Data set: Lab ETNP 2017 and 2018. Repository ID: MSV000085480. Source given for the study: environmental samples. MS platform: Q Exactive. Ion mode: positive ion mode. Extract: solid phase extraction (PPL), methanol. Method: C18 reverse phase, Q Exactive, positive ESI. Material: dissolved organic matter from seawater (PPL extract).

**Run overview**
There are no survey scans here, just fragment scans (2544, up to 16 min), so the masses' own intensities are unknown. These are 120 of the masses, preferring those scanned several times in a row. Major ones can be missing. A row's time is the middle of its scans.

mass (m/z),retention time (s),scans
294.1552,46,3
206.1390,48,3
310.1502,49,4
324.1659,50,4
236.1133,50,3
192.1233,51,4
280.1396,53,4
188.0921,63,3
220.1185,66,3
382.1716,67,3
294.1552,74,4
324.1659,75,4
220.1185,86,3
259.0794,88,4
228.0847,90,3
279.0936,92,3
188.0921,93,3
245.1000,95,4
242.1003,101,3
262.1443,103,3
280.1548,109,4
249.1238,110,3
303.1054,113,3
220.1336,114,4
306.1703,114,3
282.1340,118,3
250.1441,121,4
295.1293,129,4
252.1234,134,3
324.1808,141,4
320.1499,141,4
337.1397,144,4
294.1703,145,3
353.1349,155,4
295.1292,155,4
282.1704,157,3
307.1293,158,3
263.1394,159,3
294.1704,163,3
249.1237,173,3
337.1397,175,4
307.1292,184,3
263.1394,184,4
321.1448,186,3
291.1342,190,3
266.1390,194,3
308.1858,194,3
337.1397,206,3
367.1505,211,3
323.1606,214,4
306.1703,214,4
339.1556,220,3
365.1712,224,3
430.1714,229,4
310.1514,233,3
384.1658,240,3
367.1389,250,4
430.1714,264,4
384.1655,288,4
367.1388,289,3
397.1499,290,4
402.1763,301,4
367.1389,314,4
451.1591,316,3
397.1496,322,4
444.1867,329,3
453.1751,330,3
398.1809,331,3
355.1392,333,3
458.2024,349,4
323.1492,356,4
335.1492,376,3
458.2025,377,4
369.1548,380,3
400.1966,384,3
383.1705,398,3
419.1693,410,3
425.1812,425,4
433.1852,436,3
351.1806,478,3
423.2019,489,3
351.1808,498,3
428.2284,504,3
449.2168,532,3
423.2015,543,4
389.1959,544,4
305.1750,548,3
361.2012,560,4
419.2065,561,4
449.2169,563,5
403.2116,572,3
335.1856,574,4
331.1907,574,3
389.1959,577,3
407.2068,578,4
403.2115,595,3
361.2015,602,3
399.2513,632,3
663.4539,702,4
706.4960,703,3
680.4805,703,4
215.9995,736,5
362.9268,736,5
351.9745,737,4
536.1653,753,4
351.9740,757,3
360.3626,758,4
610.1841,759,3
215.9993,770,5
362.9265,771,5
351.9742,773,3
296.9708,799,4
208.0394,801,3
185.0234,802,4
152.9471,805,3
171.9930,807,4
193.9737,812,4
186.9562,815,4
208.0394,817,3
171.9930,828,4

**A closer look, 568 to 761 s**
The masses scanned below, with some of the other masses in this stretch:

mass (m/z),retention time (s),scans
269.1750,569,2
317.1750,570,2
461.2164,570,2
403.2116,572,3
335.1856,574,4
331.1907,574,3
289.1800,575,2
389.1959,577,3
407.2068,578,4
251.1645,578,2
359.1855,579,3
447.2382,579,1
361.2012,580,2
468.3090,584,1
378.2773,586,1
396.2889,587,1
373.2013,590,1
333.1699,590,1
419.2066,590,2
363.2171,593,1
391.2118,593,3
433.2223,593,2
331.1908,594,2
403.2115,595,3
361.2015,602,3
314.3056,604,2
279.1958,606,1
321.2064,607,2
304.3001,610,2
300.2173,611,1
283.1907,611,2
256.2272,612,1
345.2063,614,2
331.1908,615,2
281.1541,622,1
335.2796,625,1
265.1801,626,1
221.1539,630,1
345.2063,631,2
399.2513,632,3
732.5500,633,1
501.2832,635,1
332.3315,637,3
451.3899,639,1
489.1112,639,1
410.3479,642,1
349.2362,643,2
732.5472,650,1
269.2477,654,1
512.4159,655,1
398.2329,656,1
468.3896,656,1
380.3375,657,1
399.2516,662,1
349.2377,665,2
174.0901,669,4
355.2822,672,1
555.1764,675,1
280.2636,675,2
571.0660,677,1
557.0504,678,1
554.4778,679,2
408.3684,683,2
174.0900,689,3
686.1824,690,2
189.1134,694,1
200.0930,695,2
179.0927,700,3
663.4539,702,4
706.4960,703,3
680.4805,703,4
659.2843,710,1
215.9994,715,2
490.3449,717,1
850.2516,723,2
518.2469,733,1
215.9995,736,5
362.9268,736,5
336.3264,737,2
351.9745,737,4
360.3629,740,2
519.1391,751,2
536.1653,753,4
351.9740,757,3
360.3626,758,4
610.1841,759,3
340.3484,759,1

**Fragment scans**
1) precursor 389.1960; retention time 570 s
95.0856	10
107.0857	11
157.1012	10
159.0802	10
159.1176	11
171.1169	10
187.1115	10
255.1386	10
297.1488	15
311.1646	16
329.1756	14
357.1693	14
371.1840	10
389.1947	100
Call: Ion formula C22H29O6+; adduct and structure open. (p = 1.00).
Peak formulas, by exact mass: 389.1947 C22H29O6+ (precursor) | 357.1693 C21H25O5+ (loss of CH4O) | 329.1756 C20H25O4+ (loss of C2H4O2) | 311.1646 C20H23O3+ (loss of C2H6O3) | 297.1488 C19H21O3+ (loss of C3H8O3) | 255.1386 C17H19O2+ | 187.1115 C13H15O+ | 171.1169 C13H15+ | 159.1176 C12H15+ | 159.0802 C11H11O+ | 157.1012 C12H13+ | 107.0857 C8H11+ | 95.0856 C7H11+

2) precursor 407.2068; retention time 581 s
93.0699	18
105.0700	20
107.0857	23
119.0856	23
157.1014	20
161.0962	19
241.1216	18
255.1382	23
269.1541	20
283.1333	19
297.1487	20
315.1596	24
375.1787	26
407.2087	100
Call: Ion formula C22H31O7+; adduct and structure open. (p = 1.00).
Peak formulas, by exact mass: 407.2087 C22H31O7+ (precursor) | 315.1596 C19H23O4+ (loss of C3H8O3) | 297.1487 C19H21O3+ | 269.1541 C18H21O2+ | 255.1382 C17H19O2+ | 161.0962 C11H13O+ | 157.1014 C12H13+ | 119.0856 C9H11+ | 107.0857 C8H11+ | 105.0700 C8H9+ | 93.0699 C7H9+

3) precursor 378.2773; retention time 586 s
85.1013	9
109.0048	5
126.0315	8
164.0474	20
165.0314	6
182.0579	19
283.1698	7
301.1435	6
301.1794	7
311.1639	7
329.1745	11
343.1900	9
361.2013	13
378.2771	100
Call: Low-mass fragments fit 85.1013 C6H13+.

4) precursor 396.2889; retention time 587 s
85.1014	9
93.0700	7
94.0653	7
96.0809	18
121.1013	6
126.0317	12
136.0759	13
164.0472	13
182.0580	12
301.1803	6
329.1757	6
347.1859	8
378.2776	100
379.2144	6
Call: Ion formula C26H38NO2+; adduct and structure open. A better scan would help confirm this.

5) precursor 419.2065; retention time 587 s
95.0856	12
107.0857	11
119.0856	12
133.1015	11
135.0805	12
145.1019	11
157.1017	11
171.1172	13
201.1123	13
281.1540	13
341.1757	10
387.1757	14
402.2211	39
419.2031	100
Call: Low-mass fragments fit 171.1172 C13H15+, 157.1017 C12H13+, 145.1019 C11H13+, 135.0805 C9H11O+, 133.1015 C10H13+, 119.0856 C9H11+, 107.0857 C8H11+, 95.0856 C7H11+.

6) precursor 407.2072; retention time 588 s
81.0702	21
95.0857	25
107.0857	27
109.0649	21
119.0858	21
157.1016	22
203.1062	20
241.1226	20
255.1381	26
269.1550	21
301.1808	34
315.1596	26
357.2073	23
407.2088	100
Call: C22H31O7+; most likely C22H30O7 as [M+H]+. No structure assigned. (p = 0.81).
Peak formulas, by exact mass: 407.2088 C22H31O7+ (precursor) | 315.1596 C19H23O4+ (loss of C3H8O3) | 301.1808 C19H25O3+ | 269.1550 C18H21O2+ | 255.1381 C17H19O2+ | 241.1226 C16H17O2+ | 203.1062 C13H15O2+ | 157.1016 C12H13+ | 119.0858 C9H11+ | 109.0649 C7H9O+ | 107.0857 C8H11+ | 95.0857 C7H11+ | 81.0702 C6H9+

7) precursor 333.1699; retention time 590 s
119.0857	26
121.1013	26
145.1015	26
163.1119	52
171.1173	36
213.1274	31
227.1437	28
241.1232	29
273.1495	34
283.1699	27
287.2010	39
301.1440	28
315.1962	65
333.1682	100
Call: Precursor loses CH4O to 301.1440, C2H4O2 to 273.1495, C6H10O5 to 171.1173. Low-mass fragments fit 171.1173 C13H15+, 163.1119 C11H15O+, 145.1015 C11H13+, 121.1013 C9H13+, 119.0857 C9H11+.

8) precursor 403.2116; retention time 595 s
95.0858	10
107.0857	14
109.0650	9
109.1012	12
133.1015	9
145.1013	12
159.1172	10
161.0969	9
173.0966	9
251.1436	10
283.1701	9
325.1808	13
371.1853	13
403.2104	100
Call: Ion formula probably C23H31O6+. (p = 0.85).
Peak formulas, by exact mass: 403.2104 C23H31O6+ (precursor) | 371.1853 C22H27O5+ (loss of CH4O) | 325.1808 C21H25O3+ (loss of C2H6O3) | 283.1701 C19H23O2+ | 251.1436 C18H19O+ | 173.0966 C12H13O+ | 161.0969 C11H13O+ | 159.1172 C12H15+ | 145.1013 C11H13+ | 133.1015 C10H13+ | 109.1012 C8H13+ | 109.0650 C7H9O+ | 107.0857 C8H11+ | 95.0858 C7H11+

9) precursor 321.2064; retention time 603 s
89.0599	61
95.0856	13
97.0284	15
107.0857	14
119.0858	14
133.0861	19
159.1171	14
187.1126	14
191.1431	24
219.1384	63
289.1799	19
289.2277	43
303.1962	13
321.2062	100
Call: C19H29O4+; most likely C19H28O4 as [M+H]+. No structure assigned. (p = 0.86).
Peak formulas, by exact mass: 321.2062 C19H29O4+ (precursor) | 303.1962 C19H27O3+ (loss of H2O) | 289.1799 C18H25O3+ (loss of CH4O) | 219.1384 C14H19O2+ | 191.1431 C13H19O+ | 187.1126 C13H15O+ | 159.1171 C12H15+ | 119.0858 C9H11+ | 107.0857 C8H11+ | 97.0284 C5H5O2+ | 95.0856 C7H11+

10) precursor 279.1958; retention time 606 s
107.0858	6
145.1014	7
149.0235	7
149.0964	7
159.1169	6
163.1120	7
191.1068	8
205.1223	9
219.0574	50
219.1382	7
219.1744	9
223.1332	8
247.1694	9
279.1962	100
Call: Ion formula C17H27O3+; adduct and structure open. (p = 0.99).
Peak formulas, by exact mass: 279.1962 C17H27O3+ (precursor) | 247.1694 C16H23O2+ (loss of CH4O) | 223.1332 C13H19O3+ (loss of C4H8) | 219.1744 C15H23O+ (loss of C2H4O2) | 219.1382 C14H19O2+ (loss of C3H8O) | 205.1223 C13H17O2+ (loss of C4H10O) | 191.1068 C12H15O2+ (loss of C5H12O) | 163.1120 C11H15O+ | 159.1169 C12H15+ | 149.0964 C10H13O+ | 145.1014 C11H13+ | 107.0858 C8H11+

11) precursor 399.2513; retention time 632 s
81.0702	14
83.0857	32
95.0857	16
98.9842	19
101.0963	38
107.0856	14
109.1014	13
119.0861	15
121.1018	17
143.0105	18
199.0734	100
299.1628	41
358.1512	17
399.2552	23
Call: [M+H]+ of C18H39O7P, probably Tri(butoxyethyl)phosphate, CCCCOCCOP(=O)(OCCOCCCC)OCCOCCCC. (p = 0.77). Likely class: Organic phosphoric acids and derivatives.
Structure candidates for C18H39O7P [M+H]+, most likely first: Tri(butoxyethyl)phosphate, CCCCOCCOP(=O)(OCCOCCCC)OCCOCCCC (0.77) | tris(6-hydroxyhexyl) phosphate, O=P(OCCCCCCO)(OCCCCCCO)OCCCCCCO (0.13) | something else (0.10)
Peak formulas, by exact mass: 399.2552 C18H40O7P+ (precursor) | 299.1628 C12H28O6P+ (piece *OP(=O)(OCCOCCCC)OCCOCCCC) | 199.0734 C6H16O5P+ | 143.0105 C2H8O5P+ | 121.1018 C9H13+ | 119.0861 C9H11+ | 109.1014 C8H13+ | 107.0856 C8H11+ | 101.0963 C6H13O+ (piece *CCOCCCC) | 98.9842 H4O4P+ | 95.0857 C7H11+ | 83.0857 C6H11+ | 81.0702 C6H9+

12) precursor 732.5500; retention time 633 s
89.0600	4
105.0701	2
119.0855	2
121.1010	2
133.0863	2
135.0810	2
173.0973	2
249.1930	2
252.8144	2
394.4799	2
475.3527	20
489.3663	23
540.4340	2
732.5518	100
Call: Low-mass fragments fit 135.0810 C9H11O+, 133.0863 C6H13O3+, 121.1010 C9H13+, 119.0855 C9H11+, 105.0701 C8H9+, 89.0600 C4H9O2+. Commonly read as 89.0600 (polyethylene glycol unit), though other structures fit.

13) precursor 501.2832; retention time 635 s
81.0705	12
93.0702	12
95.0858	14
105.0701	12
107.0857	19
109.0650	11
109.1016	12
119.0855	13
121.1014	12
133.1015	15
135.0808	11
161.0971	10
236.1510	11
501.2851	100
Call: Ion formula probably C27H42NaO7+. Another ion of the same compound would help confirm this. (p = 0.60).
Peak formulas, by exact mass: 501.2851 C27H42NaO7+ (precursor) | 161.0971 C11H13O+ | 135.0808 C9H11O+ | 133.1015 C10H13+ | 121.1014 C9H13+ | 119.0855 C9H11+ | 109.1016 C8H13+ | 109.0650 C7H9O+ | 107.0857 C8H11+ | 105.0701 C8H9+ | 95.0858 C7H11+ | 93.0702 C7H9+ | 81.0705 C6H9+

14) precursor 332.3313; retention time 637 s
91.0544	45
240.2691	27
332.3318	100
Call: [M]+ of C23H42N; a weak lead is Benzyl-dimethyl-tetradecylammonium, CCCCCCCCCCCCCC[N+](C)(C)Cc1ccccc1 or something close to it. (p = 0.64). Likely class: Benzene and substituted derivatives.
Structure candidates for C23H42N [M]+, most likely first: Benzyl-dimethyl-tetradecylammonium, CCCCCCCCCCCCCC[N+](C)(C)Cc1ccccc1 (0.32) | something else (0.68)
Peak formulas, by exact mass: 332.3318 C23H42N+ (precursor) | 240.2691 C16H34N+ (loss of C7H8) | 91.0544 C7H7+

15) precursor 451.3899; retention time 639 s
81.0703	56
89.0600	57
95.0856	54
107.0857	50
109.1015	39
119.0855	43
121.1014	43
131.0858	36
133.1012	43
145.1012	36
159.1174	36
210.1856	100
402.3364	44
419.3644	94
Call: Ion formula C27H51N2O3+; adduct and structure open. A better scan would help confirm this. (p = 0.95).
Peak formulas, by exact mass: 419.3644 C26H47N2O2+ (loss of CH4O) | 402.3364 C26H44NO2+ | 210.1856 C13H24NO+ | 159.1174 C12H15+ | 145.1012 C11H13+ | 133.1012 C10H13+ | 131.0858 C10H11+ | 121.1014 C9H13+ | 119.0855 C9H11+ | 109.1015 C8H13+ | 107.0857 C8H11+ | 95.0856 C7H11+ | 81.0703 C6H9+

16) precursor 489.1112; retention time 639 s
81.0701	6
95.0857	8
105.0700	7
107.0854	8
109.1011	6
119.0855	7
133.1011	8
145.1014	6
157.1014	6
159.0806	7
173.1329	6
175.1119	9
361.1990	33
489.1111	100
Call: Low-mass fragments fit 173.1329 C13H17+, 157.1014 C12H13+, 145.1014 C11H13+, 133.1011 C10H13+, 119.0855 C9H11+, 109.1011 C8H13+, 107.0854 C8H11+, 105.0700 C8H9+, 95.0857 C7H11+, 81.0701 C6H9+.

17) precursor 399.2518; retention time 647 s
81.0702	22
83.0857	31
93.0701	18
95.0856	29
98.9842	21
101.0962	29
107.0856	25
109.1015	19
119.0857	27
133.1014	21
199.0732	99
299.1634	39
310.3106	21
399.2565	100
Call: Candidate ion formulas, none certain: C18H40O7P+ 0.77. The first would be C18H39O7P as [M+H]+. Assuming C18H40O7P+: peaks explained: 299.1634 C12H28O6P+, 199.0732 C6H16O5P+, 133.1014 C10H13+, 119.0857 C9H11+, 109.1015 C8H13+, 107.0856 C8H11+, 101.0962 C6H13O+, 98.9842 H4O4P+, 95.0856 C7H11+, 93.0701 C7H9+, 83.0857 C6H11+, 81.0702 C6H9+.

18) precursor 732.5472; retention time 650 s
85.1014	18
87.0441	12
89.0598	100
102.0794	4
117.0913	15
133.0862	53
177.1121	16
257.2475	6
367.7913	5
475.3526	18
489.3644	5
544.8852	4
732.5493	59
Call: [M+NH4]+ of C36H74O13; a weak lead is CCCCCCCCCCCCOCCOCCOCCOCCOCCOCCOCCOCCOCCOCCOCCOCCO or something close to it. (p = 0.52). Likely class: Organooxygen compounds.
Peak formulas, by exact mass: 732.5493 C36H78NO13+ (precursor) | 257.2475 C16H33O2+ | 177.1121 C8H17O4+ | 133.0862 C6H13O3+ | 117.0913 C6H13O2+ | 89.0598 C4H9O2+ | 87.0441 C4H7O2+ | 85.1014 C6H13+

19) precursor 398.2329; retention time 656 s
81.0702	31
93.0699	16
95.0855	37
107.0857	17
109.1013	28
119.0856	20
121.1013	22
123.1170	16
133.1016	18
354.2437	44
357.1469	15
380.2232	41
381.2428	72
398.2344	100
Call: Ion formula C24H32NO4+; adduct and structure open. (p = 0.99).
Peak formulas, by exact mass: 398.2344 C24H32NO4+ (precursor) | 380.2232 C24H30NO3+ (loss of H2O) | 354.2437 C23H32NO2+ (loss of CO2) | 133.1016 C10H13+ | 123.1170 C9H15+ | 121.1013 C9H13+ | 119.0856 C9H11+ | 109.1013 C8H13+ | 107.0857 C8H11+ | 95.0855 C7H11+ | 93.0699 C7H9+ | 81.0702 C6H9+

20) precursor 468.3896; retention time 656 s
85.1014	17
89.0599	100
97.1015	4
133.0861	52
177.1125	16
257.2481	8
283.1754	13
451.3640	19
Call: C24H54NO7+; most likely C24H50O7 as [M+NH4]+. No structure assigned. (p = 0.82). Likely class: Organooxygen compounds.
Structure candidates for C24H50O7 [M+NH4]+, most likely first: Hexaethylene glycol monododecyl ether, CCCCCCCCCCCCOCCOCCOCCOCCOCCOCCO (0.38) | CCCCCCCCCCC(C)OCCOCCOCCOCCOCCOCCO (in silico) (0.05) | something else (0.57)
Peak formulas, by exact mass: 451.3640 C24H51O7+ (loss of NH3) | 283.1754 C12H27O7+ | 257.2481 C16H33O2+ | 97.1015 C7H13+ | 85.1014 C6H13+

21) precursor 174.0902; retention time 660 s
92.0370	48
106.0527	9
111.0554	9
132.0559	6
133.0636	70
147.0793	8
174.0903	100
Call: Precursor loses HCN to 147.0793. Low-mass fragments fit 132.0559 C7H6N3+.

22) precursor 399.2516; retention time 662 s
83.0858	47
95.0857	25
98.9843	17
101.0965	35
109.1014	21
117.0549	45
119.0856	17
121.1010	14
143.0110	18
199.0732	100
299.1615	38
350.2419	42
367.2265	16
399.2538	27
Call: Likely Tri(butoxyethyl)phosphate, CCCCOCCOP(=O)(OCCOCCCC)OCCOCCCC or a close isomer (C18H39O7P, [M+H]+). (p = 0.70).
Structure candidates for C18H39O7P [M+H]+, most likely first: Tri(butoxyethyl)phosphate, CCCCOCCOP(=O)(OCCOCCCC)OCCOCCCC (0.12) | something else (0.88)
Peak formulas, by exact mass: 399.2538 C18H40O7P+ (precursor) | 367.2265 C17H36O6P+ (loss of CH4O) | 299.1615 C12H28O6P+ | 199.0732 C6H16O5P+ | 143.0110 C2H8O5P+ | 121.1010 C9H13+ | 119.0856 C9H11+ | 117.0549 C5H9O3+ | 109.1014 C8H13+ | 101.0965 C6H13O+ | 98.9843 H4O4P+ | 95.0857 C7H11+ | 83.0858 C6H11+

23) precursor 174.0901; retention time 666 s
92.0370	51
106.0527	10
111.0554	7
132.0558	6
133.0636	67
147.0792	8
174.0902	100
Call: Precursor loses HCN to 147.0792. Low-mass fragments fit 132.0558 C7H6N3+.

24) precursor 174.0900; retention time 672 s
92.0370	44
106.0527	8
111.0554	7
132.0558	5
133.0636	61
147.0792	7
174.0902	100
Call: Precursor loses HCN to 147.0792. Low-mass fragments fit 132.0558 C7H6N3+.

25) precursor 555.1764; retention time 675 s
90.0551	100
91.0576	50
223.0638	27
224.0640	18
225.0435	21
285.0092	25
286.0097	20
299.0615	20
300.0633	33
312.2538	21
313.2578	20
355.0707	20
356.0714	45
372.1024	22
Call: Low-mass fragments fit 90.0551 C3H8NO2+.

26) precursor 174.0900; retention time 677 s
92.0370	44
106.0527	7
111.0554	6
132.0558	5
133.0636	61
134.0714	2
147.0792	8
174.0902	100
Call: Precursor loses HCN to 147.0792. Low-mass fragments fit 132.0558 C7H6N3+.

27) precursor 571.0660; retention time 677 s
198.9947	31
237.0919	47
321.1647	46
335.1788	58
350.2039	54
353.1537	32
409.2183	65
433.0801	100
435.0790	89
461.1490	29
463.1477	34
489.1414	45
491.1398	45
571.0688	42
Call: No annotation.

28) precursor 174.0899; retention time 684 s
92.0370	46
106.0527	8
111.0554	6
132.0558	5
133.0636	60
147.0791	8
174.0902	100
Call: Precursor loses HCN to 147.0791. Low-mass fragments fit 132.0558 C7H6N3+.

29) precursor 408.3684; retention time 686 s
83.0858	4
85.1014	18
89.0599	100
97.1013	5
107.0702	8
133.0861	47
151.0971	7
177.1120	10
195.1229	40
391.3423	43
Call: [M+NH4]+ of C22H46O5; a weak lead is 2-[2-[2-(2-tetradecoxyethoxy)ethoxy]ethoxy]ethanol, CCCCCCCCCCCCCCOCCOCCOCCOCCO or something close to it. (p = 0.69). Likely class: Organooxygen compounds.
Peak formulas, by exact mass: 391.3423 C22H47O5+ (loss of NH3) | 195.1229 C8H19O5+ | 151.0971 C6H15O4+ | 107.0702 C4H11O3+ | 97.1013 C7H13+ | 85.1014 C6H13+ | 83.0858 C6H11+

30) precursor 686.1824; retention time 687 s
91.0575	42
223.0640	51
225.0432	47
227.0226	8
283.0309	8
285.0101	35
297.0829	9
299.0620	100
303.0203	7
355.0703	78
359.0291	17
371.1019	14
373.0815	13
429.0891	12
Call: Likely siloxane background ion. (p = 0.95)

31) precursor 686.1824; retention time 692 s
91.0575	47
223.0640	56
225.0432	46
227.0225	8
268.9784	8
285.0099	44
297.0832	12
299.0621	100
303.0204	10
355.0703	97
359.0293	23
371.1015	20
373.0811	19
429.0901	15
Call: Likely siloxane background ion. (p = 0.95)

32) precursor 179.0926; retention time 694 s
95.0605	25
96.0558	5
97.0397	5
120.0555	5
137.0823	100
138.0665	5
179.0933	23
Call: C8H11N4O+; most likely C8H10N4O as [M+H]+. No structure assigned. (p = 0.82).
Peak formulas, by exact mass: 179.0933 C8H11N4O+ (precursor) | 138.0665 C6H8N3O+ (loss of C2H3N) | 137.0823 C6H9N4+ (loss of C2H2O) | 120.0555 C6H6N3+ (loss of C2H5NO) | 97.0397 C4H5N2O+ (loss of C4H6N2) | 96.0558 C4H6N3+ (loss of C4H5NO) | 95.0605 C5H7N2+ (loss of C3H4N2O)

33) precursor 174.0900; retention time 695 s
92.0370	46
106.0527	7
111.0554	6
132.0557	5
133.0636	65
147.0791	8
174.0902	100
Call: Precursor loses HCN to 147.0791. Low-mass fragments fit 132.0557 C7H6N3+.

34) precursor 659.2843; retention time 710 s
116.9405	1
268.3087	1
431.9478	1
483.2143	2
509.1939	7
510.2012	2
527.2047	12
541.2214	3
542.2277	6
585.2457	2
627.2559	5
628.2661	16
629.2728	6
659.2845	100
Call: C37H40N4NaO6+; most likely C37H40N4O6 as [M+Na]+. No structure assigned. (p = 0.71). Likely class: Tetrapyrroles and derivatives.
Structure candidates for C37H40N4O6 [M+Na]+, most likely first: C=CC1=C(C)C2=CC3=NC(=C(CC(=O)OC)C4=NC(=CC5=NC(=CC1=N2)C(C)=C5CC)C(C)=C4C(=O)OC)C(CCC(=O)OC)C3C (0.19) | C=Cc1c2[nH]c(c1C)C=C1NC(=C3c4[nH]c(c(C)c4C(=O)C3C(=O)OC)C=c3[nH]c(c(C=O)c3CC)=C2)C(CCC(=O)OCC)C1C (0.19) | something else (0.62)
Peak formulas, by exact mass: 659.2845 C37H40N4NaO6+ (precursor) | 629.2728 C36H38N4NaO5+ (loss of CH2O) | 628.2661 C36H37N4NaO5+• | 541.2214 C32H30N4NaO3+ | 527.2047 C31H28N4NaO3+ | 483.2143 C29H32NaO5+

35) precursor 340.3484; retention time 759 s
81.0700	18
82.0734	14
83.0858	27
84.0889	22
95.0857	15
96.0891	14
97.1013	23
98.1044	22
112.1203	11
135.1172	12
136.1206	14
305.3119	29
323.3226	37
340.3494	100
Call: Ion formula C22H44NO+; adduct and structure open. What was isolated is the M+2 isotope of that ion.

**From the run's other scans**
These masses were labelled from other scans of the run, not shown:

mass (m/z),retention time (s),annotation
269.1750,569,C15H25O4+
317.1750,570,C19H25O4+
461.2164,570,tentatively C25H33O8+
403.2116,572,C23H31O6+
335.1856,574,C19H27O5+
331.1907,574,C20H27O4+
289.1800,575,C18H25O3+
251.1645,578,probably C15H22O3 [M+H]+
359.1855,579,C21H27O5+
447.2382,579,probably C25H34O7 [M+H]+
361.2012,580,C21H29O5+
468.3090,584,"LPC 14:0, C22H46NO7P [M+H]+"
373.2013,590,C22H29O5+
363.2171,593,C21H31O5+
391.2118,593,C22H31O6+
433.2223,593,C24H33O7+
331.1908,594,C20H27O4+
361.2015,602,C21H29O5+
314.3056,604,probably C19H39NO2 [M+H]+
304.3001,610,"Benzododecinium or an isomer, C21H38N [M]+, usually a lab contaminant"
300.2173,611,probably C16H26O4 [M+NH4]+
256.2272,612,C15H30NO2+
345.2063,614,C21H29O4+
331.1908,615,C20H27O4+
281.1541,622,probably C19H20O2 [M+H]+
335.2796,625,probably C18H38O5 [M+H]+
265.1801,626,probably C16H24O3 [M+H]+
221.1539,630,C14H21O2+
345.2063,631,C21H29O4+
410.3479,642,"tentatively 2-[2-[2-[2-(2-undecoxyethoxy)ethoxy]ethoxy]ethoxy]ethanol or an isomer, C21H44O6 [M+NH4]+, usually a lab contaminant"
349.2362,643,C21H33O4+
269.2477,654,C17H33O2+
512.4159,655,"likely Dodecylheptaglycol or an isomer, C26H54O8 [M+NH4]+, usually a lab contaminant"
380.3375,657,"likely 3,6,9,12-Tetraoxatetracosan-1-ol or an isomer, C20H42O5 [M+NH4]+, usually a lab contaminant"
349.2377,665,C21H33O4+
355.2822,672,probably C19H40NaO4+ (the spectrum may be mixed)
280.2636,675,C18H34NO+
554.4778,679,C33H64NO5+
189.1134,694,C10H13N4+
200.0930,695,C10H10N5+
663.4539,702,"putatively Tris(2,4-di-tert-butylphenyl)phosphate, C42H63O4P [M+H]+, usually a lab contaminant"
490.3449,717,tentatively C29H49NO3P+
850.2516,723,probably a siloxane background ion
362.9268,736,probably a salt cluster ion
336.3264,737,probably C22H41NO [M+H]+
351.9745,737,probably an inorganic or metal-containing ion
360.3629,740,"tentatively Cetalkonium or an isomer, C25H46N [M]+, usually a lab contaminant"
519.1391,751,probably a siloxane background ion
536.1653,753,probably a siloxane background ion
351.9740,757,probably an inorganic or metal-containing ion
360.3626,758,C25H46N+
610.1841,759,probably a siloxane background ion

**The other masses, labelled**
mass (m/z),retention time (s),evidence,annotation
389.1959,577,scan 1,C22H29O6+
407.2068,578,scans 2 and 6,probably C22H30O7 [M+H]+
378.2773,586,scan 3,unassigned
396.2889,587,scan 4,probably C26H38NO2+
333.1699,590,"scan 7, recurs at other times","unassigned (perhaps background, or a peak's tail)"
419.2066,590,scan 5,unassigned
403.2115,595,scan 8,tentatively C23H31O6+
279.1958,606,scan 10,C17H27O3+
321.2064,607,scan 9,probably C19H28O4 [M+H]+
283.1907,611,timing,probably [M+H]+ of the molecule that gives 300.2173 (C16H26O4)
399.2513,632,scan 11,"likely Tri(butoxyethyl)phosphate, C18H39O7P [M+H]+, usually a lab contaminant"
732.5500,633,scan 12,unassigned
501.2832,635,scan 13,tentatively C27H42NaO7+
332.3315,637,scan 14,"tentatively Benzyl-dimethyl-tetradecylammonium or an isomer, C23H42N [M]+, usually a lab contaminant"
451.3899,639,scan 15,probably C27H51N2O3+
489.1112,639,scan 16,unassigned
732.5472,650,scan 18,"tentatively CCCCCCCCCCCCOCCOCCOCCOCCOCCOCCOCCOCCOCCOCCOCCOCCO or an isomer, C36H74O13 [M+NH4]+, usually a lab contaminant"
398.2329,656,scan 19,C24H32NO4+
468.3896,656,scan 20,"probably C24H50O7 [M+NH4]+, in a PEG-type series, so probably a contaminant"
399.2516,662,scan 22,"likely Tri(butoxyethyl)phosphate or an isomer, C18H39O7P [M+H]+, usually a lab contaminant"
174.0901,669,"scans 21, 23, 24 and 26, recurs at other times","unassigned (perhaps background, or a peak's tail)"
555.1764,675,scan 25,unassigned
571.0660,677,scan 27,unassigned
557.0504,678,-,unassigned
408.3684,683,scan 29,"tentatively 2-[2-[2-(2-tetradecoxyethoxy)ethoxy]ethoxy]ethanol or an isomer, C22H46O5 [M+NH4]+, usually a lab contaminant"
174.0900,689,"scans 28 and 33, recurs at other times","unassigned (perhaps background, or a peak's tail)"
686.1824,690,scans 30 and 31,probably a siloxane background ion
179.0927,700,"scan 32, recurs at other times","probably C8H10N4O [M+H]+ (perhaps background, or a peak's tail)"
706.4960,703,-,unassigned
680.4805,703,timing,"probably [M+NH4]+ of the molecule that gives 663.4539 (putatively Tris(2,4-di-tert-butylphenyl)phosphate), usually a lab contaminant"
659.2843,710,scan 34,probably C37H40N4O6 [M+Na]+
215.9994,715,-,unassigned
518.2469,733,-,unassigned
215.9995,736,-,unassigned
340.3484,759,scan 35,perhaps an isotope peak of C22H44NO+

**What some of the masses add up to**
- At 611 s, 2 masses probably come from one molecule, C16H26O4: 300.2173 [M+NH4]+ and 283.1907 [M+H]+.
- At 702 s, 2 masses probably come from one molecule, putatively Tris(2,4-di-tert-butylphenyl)phosphate (C42H63O4P), usually a lab contaminant: 663.4539 [M+H]+ and 680.4805 [M+NH4]+.